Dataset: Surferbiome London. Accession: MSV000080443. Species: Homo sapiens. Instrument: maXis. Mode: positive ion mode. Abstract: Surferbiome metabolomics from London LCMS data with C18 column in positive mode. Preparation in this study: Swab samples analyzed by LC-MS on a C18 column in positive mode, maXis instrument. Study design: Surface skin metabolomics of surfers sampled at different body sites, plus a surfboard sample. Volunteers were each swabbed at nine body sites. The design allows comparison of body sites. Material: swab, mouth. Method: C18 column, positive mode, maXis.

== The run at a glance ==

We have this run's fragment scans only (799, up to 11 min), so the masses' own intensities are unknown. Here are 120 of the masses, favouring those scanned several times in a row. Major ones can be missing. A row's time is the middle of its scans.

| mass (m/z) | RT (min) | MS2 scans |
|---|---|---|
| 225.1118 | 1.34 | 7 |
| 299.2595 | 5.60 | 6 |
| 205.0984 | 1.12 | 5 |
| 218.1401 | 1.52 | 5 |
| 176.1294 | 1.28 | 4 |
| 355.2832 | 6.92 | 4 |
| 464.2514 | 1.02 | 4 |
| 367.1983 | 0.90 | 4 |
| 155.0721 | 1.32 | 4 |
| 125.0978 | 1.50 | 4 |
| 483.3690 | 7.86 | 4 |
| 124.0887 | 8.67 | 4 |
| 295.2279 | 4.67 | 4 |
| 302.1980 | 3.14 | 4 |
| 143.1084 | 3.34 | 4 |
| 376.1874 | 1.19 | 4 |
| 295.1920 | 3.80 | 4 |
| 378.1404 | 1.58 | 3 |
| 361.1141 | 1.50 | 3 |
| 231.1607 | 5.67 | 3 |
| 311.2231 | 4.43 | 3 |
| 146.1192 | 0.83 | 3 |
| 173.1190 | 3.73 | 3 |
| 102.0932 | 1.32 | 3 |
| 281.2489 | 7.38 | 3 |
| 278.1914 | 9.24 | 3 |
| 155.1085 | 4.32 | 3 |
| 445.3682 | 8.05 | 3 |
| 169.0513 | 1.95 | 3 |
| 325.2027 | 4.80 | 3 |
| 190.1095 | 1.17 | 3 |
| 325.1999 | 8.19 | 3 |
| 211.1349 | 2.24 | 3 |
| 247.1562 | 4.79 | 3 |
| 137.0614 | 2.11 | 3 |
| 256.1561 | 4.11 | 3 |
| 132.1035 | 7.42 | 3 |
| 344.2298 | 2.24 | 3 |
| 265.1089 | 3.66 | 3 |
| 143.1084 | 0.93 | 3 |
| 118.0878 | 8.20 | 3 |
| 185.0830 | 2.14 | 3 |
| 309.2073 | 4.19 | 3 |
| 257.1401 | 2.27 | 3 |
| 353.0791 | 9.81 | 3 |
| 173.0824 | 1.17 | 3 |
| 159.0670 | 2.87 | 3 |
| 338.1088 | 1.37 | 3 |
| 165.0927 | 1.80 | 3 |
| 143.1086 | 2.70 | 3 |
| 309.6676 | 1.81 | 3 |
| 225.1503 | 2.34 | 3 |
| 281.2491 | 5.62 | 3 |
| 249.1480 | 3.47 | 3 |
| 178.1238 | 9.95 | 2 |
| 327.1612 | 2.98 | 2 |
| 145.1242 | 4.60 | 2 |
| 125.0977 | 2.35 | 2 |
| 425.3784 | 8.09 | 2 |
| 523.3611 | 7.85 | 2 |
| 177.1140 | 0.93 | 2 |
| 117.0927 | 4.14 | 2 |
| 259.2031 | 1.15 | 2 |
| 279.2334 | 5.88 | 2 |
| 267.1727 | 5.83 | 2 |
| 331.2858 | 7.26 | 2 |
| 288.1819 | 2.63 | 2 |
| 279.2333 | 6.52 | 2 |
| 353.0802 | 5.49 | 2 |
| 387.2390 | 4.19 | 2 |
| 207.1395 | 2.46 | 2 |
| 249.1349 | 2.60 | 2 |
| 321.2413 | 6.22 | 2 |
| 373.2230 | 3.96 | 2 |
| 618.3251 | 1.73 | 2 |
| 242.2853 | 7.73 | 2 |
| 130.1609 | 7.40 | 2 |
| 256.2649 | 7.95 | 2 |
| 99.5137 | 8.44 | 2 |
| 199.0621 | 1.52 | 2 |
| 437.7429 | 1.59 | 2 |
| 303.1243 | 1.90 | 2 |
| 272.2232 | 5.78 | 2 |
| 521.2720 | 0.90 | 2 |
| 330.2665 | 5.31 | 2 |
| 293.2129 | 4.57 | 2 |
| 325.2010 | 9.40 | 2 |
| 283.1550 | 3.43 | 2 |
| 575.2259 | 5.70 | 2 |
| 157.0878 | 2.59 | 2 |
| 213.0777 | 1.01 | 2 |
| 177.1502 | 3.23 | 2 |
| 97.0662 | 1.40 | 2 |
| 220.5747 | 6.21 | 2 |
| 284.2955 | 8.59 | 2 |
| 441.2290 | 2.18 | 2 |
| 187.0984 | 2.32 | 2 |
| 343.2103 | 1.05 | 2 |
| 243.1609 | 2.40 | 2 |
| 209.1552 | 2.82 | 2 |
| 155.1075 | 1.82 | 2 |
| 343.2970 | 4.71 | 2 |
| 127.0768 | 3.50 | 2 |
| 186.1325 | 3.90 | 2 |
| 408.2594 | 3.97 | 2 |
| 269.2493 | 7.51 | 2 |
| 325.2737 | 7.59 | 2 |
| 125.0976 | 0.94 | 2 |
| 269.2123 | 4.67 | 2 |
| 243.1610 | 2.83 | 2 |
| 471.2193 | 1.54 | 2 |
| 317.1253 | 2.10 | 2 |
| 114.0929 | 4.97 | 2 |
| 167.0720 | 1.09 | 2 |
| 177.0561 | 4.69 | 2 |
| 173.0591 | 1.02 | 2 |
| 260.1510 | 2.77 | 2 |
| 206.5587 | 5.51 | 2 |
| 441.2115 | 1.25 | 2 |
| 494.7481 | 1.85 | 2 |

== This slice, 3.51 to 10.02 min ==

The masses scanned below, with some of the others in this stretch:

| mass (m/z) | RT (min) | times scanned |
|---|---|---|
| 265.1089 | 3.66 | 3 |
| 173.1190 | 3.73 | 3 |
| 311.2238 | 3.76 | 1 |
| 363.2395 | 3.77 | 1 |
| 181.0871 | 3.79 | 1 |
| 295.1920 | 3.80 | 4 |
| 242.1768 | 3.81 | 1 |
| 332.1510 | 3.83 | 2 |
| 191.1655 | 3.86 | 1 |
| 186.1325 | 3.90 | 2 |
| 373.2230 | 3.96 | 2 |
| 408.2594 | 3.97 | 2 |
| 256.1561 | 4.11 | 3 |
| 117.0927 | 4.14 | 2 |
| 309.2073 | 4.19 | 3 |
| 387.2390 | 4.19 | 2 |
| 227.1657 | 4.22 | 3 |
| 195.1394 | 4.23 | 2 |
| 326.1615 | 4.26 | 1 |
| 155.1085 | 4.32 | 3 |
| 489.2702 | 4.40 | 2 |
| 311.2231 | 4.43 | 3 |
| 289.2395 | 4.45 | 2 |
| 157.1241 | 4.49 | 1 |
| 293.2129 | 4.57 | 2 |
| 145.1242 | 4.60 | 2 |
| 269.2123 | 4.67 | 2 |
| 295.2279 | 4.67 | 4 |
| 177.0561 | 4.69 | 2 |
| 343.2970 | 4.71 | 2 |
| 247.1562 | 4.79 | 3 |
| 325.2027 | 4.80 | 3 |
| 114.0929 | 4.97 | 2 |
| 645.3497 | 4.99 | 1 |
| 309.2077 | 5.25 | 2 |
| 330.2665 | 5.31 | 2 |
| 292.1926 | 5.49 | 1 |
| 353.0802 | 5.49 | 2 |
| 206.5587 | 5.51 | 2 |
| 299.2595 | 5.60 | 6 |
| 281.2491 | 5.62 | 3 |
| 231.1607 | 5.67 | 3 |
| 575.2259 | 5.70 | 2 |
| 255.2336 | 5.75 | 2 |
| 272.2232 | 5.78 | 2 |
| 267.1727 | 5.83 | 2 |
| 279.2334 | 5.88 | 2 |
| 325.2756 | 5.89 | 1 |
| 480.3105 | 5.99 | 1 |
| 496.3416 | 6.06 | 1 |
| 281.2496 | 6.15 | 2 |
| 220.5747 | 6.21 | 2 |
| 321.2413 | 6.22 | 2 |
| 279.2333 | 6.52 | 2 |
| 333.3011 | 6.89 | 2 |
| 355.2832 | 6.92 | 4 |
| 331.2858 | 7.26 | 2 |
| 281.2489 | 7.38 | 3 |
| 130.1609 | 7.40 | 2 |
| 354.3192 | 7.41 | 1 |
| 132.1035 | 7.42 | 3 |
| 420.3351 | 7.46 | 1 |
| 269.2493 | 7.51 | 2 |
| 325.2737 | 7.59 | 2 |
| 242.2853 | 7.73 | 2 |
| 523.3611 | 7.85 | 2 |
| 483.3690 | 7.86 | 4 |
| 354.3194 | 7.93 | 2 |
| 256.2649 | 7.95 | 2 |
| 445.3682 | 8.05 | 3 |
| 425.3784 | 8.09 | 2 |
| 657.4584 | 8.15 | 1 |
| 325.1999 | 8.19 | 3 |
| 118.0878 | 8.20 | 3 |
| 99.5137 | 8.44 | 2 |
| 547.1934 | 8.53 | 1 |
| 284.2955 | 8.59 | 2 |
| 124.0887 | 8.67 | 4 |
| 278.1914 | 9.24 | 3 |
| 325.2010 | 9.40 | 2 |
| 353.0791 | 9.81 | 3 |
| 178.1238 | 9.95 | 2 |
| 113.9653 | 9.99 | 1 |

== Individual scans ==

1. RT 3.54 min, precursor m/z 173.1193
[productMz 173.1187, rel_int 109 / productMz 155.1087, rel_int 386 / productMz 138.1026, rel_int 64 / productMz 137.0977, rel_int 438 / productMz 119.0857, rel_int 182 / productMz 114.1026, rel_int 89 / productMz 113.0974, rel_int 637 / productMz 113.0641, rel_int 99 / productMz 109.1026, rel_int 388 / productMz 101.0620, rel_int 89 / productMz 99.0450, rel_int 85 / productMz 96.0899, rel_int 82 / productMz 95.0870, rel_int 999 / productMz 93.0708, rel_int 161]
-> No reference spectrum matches. Formula: undetermined. Precursor loses H2O to 155.1087, 2 H2O to 137.0977, C2H4O2 to 113.0974, CH2O2 + H2O to 109.1026. Low-mass fragments fit 119.0857 C9H11+.

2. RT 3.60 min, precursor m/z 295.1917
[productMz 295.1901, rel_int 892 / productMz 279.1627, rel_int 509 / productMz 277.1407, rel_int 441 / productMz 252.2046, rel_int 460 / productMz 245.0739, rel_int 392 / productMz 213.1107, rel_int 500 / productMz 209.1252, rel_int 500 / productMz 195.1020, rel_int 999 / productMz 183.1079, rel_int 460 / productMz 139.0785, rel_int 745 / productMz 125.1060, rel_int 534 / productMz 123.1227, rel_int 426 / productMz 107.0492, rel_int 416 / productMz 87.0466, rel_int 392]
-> Ion formula probably C17H27O4+. A better scan would help confirm this. Much of the strong signal is not assigned to this ion.

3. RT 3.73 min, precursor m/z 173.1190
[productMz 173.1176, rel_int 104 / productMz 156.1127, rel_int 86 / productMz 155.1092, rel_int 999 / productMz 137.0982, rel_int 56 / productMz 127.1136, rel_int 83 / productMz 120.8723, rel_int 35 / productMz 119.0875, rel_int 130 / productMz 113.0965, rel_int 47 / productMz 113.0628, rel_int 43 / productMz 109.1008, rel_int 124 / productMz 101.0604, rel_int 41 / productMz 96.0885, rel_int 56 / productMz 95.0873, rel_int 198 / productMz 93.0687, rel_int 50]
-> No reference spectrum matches. Formula: undetermined. Precursor loses 3 H2O to 119.0875. Low-mass fragments fit 109.1008 C8H13+.

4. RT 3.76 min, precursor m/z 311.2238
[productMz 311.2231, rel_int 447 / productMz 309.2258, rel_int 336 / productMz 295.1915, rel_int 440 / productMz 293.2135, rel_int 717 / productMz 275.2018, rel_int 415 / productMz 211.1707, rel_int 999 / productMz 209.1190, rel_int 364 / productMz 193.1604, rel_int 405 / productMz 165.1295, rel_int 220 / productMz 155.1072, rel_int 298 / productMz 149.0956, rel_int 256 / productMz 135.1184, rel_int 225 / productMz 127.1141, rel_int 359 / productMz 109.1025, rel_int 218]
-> Ion formula probably C18H31O4+. A better scan would help confirm this.

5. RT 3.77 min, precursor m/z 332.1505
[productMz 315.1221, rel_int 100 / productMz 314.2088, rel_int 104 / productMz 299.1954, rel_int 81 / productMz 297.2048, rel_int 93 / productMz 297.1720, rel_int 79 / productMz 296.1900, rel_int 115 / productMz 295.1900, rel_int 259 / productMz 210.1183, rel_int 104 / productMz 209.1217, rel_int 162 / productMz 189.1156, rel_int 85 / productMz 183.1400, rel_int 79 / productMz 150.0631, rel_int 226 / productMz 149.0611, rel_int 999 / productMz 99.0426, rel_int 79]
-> Ion formula probably C18H22NO5+.

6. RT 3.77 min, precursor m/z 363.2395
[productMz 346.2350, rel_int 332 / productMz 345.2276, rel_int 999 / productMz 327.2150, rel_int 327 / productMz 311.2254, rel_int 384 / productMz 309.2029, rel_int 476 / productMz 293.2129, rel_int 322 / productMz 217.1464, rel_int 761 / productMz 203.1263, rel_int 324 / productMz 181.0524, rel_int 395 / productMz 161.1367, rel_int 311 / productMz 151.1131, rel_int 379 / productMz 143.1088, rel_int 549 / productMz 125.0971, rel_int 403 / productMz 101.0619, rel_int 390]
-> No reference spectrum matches. Formula: undetermined. Precursor loses H2O to 345.2276.

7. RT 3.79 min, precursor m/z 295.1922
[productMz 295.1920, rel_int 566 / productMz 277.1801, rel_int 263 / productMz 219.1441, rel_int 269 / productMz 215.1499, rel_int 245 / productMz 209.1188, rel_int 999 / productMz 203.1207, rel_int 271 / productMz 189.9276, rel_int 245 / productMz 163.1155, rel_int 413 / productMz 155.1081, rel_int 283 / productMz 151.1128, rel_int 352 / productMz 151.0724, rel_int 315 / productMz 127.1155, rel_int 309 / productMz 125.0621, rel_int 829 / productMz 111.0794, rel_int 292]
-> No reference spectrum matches. Formula: undetermined. Precursor loses H2O to 277.1801.

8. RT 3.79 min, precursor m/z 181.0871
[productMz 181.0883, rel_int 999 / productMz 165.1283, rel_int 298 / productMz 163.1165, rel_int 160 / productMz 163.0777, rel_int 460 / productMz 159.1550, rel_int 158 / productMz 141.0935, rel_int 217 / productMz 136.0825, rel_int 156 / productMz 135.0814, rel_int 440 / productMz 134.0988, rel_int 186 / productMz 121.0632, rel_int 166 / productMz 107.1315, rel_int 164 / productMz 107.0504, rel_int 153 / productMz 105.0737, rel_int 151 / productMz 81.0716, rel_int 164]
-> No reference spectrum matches. Formula: undetermined. Precursor loses CH2O2 to 135.0814.

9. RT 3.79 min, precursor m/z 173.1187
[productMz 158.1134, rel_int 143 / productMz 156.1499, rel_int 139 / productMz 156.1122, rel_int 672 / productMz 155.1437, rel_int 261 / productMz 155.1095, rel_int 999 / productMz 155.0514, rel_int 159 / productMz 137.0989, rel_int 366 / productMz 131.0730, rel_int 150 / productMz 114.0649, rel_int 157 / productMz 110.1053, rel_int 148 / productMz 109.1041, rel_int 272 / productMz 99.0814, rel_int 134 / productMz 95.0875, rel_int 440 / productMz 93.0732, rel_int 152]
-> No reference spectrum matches. Formula: undetermined.

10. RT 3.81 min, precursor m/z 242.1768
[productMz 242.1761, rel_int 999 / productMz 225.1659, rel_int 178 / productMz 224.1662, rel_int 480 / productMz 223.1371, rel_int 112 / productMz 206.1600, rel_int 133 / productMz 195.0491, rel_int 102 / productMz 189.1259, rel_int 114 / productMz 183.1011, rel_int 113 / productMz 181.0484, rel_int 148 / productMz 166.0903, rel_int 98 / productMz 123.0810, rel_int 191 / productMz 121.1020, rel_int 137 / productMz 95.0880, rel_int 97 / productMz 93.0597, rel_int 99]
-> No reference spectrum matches. Formula: undetermined. Precursor loses H2O to 224.1662, C3H9N to 183.1011.

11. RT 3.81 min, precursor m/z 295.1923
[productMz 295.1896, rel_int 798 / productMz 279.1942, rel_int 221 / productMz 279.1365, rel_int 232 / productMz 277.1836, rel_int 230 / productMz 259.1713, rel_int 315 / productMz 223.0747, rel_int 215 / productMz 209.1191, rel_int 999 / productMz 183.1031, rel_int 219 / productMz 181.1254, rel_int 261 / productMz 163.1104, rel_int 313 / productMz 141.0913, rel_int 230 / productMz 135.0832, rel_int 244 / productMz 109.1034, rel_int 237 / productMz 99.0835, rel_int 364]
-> Ion formula probably C17H27O4+. A better scan would help confirm this. Much of the strong signal is not assigned to this ion.

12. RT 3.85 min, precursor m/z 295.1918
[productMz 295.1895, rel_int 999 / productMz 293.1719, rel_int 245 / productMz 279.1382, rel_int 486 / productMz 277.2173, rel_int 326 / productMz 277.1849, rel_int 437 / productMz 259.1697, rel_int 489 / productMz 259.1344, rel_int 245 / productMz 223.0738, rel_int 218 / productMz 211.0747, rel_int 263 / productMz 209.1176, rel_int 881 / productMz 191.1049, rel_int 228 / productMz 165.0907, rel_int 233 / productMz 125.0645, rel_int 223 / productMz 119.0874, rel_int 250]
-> Ion formula C17H27O4+; adduct and structure open. A better scan would help confirm this. Much of the strong signal is not assigned to this ion.

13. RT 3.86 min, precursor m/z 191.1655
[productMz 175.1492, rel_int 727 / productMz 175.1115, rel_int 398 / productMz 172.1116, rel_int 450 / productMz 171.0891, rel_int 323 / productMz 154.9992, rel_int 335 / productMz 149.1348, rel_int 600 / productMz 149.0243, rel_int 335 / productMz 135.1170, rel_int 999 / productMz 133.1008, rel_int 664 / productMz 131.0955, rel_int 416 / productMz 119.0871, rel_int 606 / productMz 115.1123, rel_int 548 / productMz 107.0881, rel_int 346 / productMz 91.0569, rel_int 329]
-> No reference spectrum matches. Formula: undetermined. Low-mass fragments fit 135.1170 C10H15+, 133.1008 C10H13+, 115.1123 C7H15O+.

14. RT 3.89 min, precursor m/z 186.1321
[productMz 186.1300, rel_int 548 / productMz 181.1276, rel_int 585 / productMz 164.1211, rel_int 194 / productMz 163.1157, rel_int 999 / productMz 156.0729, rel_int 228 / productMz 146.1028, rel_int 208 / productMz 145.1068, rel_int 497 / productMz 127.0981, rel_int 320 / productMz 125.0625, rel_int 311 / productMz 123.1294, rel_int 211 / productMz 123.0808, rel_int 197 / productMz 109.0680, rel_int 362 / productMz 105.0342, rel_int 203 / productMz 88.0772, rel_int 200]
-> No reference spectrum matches. Formula: undetermined. Low-mass fragments fit 145.1068 C5H13N4O+.

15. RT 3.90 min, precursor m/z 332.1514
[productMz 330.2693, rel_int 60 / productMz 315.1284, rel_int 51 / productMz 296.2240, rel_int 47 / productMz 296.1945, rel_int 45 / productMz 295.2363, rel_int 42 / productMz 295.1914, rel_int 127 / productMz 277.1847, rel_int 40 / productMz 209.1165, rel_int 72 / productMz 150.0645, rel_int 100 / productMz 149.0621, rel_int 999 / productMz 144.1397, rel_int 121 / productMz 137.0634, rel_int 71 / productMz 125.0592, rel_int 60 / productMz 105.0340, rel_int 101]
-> Ion formula C18H22NO5+; adduct and structure open. A better scan would help confirm this. Much of the strong signal is not assigned to this ion.

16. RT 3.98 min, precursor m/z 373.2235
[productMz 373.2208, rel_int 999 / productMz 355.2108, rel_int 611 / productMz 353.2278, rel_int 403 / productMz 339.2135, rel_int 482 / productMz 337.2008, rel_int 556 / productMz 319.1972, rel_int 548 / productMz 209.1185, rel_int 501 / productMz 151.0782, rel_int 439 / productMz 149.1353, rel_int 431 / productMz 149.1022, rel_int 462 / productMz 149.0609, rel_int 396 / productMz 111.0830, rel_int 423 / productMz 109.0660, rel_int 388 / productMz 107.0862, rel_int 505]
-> Ion formula probably C19H33O7+. This ion alone may not settle the call.

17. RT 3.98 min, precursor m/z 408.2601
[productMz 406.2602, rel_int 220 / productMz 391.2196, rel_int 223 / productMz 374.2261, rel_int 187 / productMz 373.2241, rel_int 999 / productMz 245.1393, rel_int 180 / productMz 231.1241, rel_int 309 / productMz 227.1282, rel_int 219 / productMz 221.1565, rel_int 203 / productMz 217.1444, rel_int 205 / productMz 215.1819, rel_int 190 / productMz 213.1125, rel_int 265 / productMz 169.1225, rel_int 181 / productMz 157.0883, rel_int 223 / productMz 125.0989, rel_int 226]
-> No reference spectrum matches. Formula: undetermined. Low-mass fragments fit 169.1225 C10H17O2+.

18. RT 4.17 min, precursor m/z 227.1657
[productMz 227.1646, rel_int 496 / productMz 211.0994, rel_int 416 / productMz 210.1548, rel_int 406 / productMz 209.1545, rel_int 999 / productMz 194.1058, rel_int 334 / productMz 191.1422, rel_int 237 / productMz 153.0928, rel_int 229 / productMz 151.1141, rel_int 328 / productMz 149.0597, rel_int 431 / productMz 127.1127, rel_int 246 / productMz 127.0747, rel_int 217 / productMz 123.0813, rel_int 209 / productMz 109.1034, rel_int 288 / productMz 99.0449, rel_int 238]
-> Ion formula probably C13H23O3+. A better scan would help confirm this. Much of the strong signal is not assigned to this ion.

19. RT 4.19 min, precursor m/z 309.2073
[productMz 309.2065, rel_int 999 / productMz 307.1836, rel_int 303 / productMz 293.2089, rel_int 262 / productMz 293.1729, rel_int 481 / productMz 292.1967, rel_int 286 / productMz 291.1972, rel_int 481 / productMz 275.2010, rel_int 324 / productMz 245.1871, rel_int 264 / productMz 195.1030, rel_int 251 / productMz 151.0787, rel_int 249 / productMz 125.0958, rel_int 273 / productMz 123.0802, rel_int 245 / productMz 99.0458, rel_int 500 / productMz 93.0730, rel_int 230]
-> Ion formula probably C18H29O4+.

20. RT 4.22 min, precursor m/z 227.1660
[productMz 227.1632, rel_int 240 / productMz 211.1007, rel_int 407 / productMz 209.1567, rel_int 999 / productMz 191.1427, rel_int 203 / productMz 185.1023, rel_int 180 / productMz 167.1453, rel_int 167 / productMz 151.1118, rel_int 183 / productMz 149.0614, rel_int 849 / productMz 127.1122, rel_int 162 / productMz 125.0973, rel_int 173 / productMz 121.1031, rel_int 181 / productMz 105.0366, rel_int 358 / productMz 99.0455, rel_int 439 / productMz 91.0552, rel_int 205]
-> Ion formula C13H23O3+; adduct and structure open. A better scan would help confirm this. Much of the strong signal is not assigned to this ion.

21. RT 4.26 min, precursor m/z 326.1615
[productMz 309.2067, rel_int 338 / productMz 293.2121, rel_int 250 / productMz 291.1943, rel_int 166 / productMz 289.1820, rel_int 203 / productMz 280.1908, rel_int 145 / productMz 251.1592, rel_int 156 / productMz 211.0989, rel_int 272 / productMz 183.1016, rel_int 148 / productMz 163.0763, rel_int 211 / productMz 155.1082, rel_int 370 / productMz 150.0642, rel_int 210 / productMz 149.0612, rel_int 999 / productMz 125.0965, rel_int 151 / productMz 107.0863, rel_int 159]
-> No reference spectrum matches. Formula: undetermined. Low-mass fragments fit 125.0965 C8H13O+.

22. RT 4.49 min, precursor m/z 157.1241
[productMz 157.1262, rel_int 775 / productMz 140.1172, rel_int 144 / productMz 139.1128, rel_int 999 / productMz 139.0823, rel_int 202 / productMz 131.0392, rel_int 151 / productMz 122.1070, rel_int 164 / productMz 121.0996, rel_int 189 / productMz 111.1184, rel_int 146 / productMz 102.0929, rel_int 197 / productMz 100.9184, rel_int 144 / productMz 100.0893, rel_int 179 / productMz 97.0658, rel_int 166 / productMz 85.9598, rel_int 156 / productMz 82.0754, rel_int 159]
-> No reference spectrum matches. Formula: undetermined. Precursor loses H2O to 139.1128, CH2O2 to 111.1184.

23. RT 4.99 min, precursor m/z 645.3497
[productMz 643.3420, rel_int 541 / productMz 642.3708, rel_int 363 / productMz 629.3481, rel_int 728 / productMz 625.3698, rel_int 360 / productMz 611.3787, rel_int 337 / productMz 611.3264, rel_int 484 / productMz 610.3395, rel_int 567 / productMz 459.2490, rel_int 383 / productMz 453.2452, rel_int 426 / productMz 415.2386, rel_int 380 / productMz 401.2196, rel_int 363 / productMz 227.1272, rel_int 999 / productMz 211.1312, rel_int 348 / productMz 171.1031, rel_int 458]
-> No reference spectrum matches. Formula: undetermined.

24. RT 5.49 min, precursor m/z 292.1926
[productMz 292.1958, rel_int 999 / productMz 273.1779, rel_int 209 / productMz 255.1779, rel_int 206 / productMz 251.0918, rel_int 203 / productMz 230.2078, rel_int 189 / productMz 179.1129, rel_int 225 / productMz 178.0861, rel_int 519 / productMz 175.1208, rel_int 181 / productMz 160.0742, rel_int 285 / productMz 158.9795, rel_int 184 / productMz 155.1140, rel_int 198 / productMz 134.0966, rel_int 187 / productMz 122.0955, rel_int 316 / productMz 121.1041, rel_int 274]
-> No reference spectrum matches. Formula candidates: C17H26NO3+, score 0.37. Low-mass fragments fit 134.0966 C9H12N+.

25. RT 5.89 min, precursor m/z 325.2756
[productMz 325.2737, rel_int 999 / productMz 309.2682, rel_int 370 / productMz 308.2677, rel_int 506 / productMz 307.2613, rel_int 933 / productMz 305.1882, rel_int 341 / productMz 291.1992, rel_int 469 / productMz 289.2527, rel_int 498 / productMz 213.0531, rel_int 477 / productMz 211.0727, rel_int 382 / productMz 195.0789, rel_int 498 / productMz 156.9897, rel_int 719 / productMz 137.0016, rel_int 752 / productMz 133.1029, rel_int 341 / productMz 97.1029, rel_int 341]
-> Ion formula probably C20H37O3+. A better scan would help confirm this. Much of the strong signal is not assigned to this ion.

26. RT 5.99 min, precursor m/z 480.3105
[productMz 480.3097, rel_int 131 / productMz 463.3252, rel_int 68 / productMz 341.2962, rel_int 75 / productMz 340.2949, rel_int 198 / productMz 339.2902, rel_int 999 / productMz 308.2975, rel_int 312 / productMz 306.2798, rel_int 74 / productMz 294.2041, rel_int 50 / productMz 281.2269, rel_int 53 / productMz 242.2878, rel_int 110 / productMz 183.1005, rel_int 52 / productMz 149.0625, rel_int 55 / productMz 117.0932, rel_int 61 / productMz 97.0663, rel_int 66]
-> Lipid: LPE 18:1 (C23H46NO7P, [M+H]+).
Peaks: 183.1005 C10H15O3+; 281.2269 C21H29+; 480.3097 precursor

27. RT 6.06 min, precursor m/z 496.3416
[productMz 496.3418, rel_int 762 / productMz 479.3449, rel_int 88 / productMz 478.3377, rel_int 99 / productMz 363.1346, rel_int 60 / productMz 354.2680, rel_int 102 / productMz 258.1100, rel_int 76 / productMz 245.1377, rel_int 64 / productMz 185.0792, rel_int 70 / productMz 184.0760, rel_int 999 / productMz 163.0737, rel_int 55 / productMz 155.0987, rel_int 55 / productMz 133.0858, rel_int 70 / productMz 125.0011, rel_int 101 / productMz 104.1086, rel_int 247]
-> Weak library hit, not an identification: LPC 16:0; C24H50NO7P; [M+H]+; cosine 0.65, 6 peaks. Formula candidates: C24H51NO7P+, score 0.23. Low-mass fragments fit 133.0858 C6H13O3+.

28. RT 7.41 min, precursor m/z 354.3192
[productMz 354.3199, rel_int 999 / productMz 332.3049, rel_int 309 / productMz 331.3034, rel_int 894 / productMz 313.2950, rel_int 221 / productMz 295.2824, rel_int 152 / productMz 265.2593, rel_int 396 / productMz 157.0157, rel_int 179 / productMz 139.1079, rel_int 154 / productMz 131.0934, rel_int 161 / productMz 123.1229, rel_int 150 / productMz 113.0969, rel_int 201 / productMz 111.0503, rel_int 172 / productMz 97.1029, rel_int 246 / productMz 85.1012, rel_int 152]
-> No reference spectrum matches. Formula: undetermined. Low-mass fragments fit 85.1012 C6H13+.

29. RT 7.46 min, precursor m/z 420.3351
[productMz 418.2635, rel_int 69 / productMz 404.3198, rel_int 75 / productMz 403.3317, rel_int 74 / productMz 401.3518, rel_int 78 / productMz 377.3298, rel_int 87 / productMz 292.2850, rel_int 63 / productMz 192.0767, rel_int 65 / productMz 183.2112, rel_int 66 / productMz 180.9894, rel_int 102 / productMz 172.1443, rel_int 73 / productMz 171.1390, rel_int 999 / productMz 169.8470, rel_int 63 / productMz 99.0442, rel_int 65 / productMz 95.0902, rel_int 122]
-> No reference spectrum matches. Formula: undetermined. Low-mass fragments fit 99.0442 C5H7O2+.

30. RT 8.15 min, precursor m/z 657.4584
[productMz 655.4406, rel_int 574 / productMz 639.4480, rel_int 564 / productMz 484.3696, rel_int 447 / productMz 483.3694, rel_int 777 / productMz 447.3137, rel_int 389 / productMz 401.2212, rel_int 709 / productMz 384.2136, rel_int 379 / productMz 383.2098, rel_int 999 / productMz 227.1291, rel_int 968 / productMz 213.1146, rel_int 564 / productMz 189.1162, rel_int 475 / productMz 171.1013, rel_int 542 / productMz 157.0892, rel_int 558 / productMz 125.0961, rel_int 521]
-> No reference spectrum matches. Formula: undetermined. Low-mass fragments fit 171.1013 C9H15O3+, 125.0961 C8H13O+.

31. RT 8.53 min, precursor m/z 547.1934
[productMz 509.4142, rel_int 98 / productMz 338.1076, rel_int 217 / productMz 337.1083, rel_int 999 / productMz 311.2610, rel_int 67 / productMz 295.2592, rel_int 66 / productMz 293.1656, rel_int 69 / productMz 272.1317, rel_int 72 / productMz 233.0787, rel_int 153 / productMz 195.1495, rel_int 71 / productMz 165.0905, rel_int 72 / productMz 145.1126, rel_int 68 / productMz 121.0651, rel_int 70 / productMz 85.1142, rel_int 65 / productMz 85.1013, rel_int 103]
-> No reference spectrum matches. Formula: undetermined. Low-mass fragments fit 121.0651 C8H9O+, 85.1013 C6H13+.

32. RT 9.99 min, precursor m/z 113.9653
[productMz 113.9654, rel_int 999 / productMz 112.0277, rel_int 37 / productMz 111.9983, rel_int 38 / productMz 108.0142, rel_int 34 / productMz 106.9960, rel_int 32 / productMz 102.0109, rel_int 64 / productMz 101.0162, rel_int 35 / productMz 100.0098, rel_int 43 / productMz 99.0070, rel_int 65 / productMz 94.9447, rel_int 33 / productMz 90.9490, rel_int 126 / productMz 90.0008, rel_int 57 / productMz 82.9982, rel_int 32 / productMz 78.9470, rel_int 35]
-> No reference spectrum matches. Formula: undetermined.

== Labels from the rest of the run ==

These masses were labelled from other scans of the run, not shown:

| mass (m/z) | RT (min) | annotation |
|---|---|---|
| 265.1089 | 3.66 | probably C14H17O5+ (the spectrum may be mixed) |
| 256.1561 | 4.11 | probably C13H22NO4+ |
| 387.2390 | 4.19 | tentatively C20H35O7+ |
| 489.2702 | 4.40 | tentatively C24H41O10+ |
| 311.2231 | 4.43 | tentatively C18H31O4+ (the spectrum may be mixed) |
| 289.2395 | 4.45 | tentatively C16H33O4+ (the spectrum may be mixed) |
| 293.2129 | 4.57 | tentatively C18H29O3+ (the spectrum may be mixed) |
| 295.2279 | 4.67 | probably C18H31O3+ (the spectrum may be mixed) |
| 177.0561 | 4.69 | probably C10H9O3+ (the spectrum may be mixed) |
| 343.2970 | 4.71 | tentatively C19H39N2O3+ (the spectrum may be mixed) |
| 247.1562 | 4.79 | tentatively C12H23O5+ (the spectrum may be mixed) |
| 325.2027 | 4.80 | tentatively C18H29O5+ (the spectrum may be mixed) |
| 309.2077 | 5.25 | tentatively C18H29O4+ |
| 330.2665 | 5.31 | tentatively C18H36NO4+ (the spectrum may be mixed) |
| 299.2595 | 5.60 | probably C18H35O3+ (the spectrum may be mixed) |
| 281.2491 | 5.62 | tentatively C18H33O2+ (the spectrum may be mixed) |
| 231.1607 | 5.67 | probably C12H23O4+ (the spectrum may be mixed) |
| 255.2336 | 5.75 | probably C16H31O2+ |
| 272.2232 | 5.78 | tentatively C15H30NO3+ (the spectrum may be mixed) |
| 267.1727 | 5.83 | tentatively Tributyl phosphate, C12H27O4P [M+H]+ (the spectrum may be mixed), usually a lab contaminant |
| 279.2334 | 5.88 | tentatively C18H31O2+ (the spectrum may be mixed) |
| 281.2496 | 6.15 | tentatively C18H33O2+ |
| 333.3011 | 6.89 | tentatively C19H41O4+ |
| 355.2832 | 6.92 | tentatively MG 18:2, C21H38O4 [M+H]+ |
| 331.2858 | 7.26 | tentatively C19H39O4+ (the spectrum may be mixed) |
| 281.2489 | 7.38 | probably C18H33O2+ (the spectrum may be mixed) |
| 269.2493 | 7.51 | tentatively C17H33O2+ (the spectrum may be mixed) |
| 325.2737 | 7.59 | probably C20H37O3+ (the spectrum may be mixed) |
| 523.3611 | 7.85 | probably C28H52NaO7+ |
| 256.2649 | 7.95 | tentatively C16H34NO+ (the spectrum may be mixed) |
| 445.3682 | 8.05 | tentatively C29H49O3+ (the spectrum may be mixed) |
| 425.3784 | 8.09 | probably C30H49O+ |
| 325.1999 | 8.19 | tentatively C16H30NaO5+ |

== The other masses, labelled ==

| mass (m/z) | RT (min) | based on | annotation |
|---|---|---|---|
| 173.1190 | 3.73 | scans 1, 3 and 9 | unknown |
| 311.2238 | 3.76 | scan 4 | tentatively C18H31O4+ |
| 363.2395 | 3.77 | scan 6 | unknown |
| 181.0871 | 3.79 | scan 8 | unknown |
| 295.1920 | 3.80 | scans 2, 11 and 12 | tentatively C17H27O4+ (the spectrum may be mixed) |
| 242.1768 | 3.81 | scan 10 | unknown |
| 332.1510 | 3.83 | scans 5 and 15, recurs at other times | tentatively C18H22NO5+ (perhaps background, or a peak's tail) |
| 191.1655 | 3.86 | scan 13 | unknown |
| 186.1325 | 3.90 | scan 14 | unknown |
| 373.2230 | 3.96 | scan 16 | tentatively C19H33O7+ |
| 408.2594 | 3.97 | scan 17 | unknown |
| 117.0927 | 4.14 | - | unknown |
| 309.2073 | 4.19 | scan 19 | tentatively C18H29O4+ |
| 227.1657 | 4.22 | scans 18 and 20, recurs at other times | tentatively C13H23O3+ (the spectrum may be mixed) (perhaps background, or a peak's tail) |
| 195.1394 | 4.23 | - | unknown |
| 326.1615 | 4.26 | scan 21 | unknown |
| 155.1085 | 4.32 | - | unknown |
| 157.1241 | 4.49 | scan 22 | unknown |
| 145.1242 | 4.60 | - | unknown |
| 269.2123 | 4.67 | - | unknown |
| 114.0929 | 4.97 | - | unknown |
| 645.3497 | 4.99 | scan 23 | unknown |
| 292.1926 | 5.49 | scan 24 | unknown |
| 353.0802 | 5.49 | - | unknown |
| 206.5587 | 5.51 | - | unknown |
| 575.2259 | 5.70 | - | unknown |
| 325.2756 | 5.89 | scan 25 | tentatively C20H37O3+ (the spectrum may be mixed) |
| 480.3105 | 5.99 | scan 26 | LPE 18:1, C23H46NO7P [M+H]+ |
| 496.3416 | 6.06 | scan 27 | unknown |
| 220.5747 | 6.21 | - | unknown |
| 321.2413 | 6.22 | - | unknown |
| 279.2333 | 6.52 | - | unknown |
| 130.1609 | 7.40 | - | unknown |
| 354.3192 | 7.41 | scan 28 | unknown |
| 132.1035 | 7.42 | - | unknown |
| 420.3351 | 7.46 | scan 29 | unknown |
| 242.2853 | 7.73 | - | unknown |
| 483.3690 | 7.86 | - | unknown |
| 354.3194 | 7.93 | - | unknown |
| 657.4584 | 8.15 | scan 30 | unknown |
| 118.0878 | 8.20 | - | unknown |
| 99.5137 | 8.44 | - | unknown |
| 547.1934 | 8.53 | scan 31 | unknown |
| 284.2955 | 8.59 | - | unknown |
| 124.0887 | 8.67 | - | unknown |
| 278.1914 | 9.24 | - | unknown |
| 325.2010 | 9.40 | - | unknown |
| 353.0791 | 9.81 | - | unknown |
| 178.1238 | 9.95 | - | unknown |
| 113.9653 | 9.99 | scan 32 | unknown |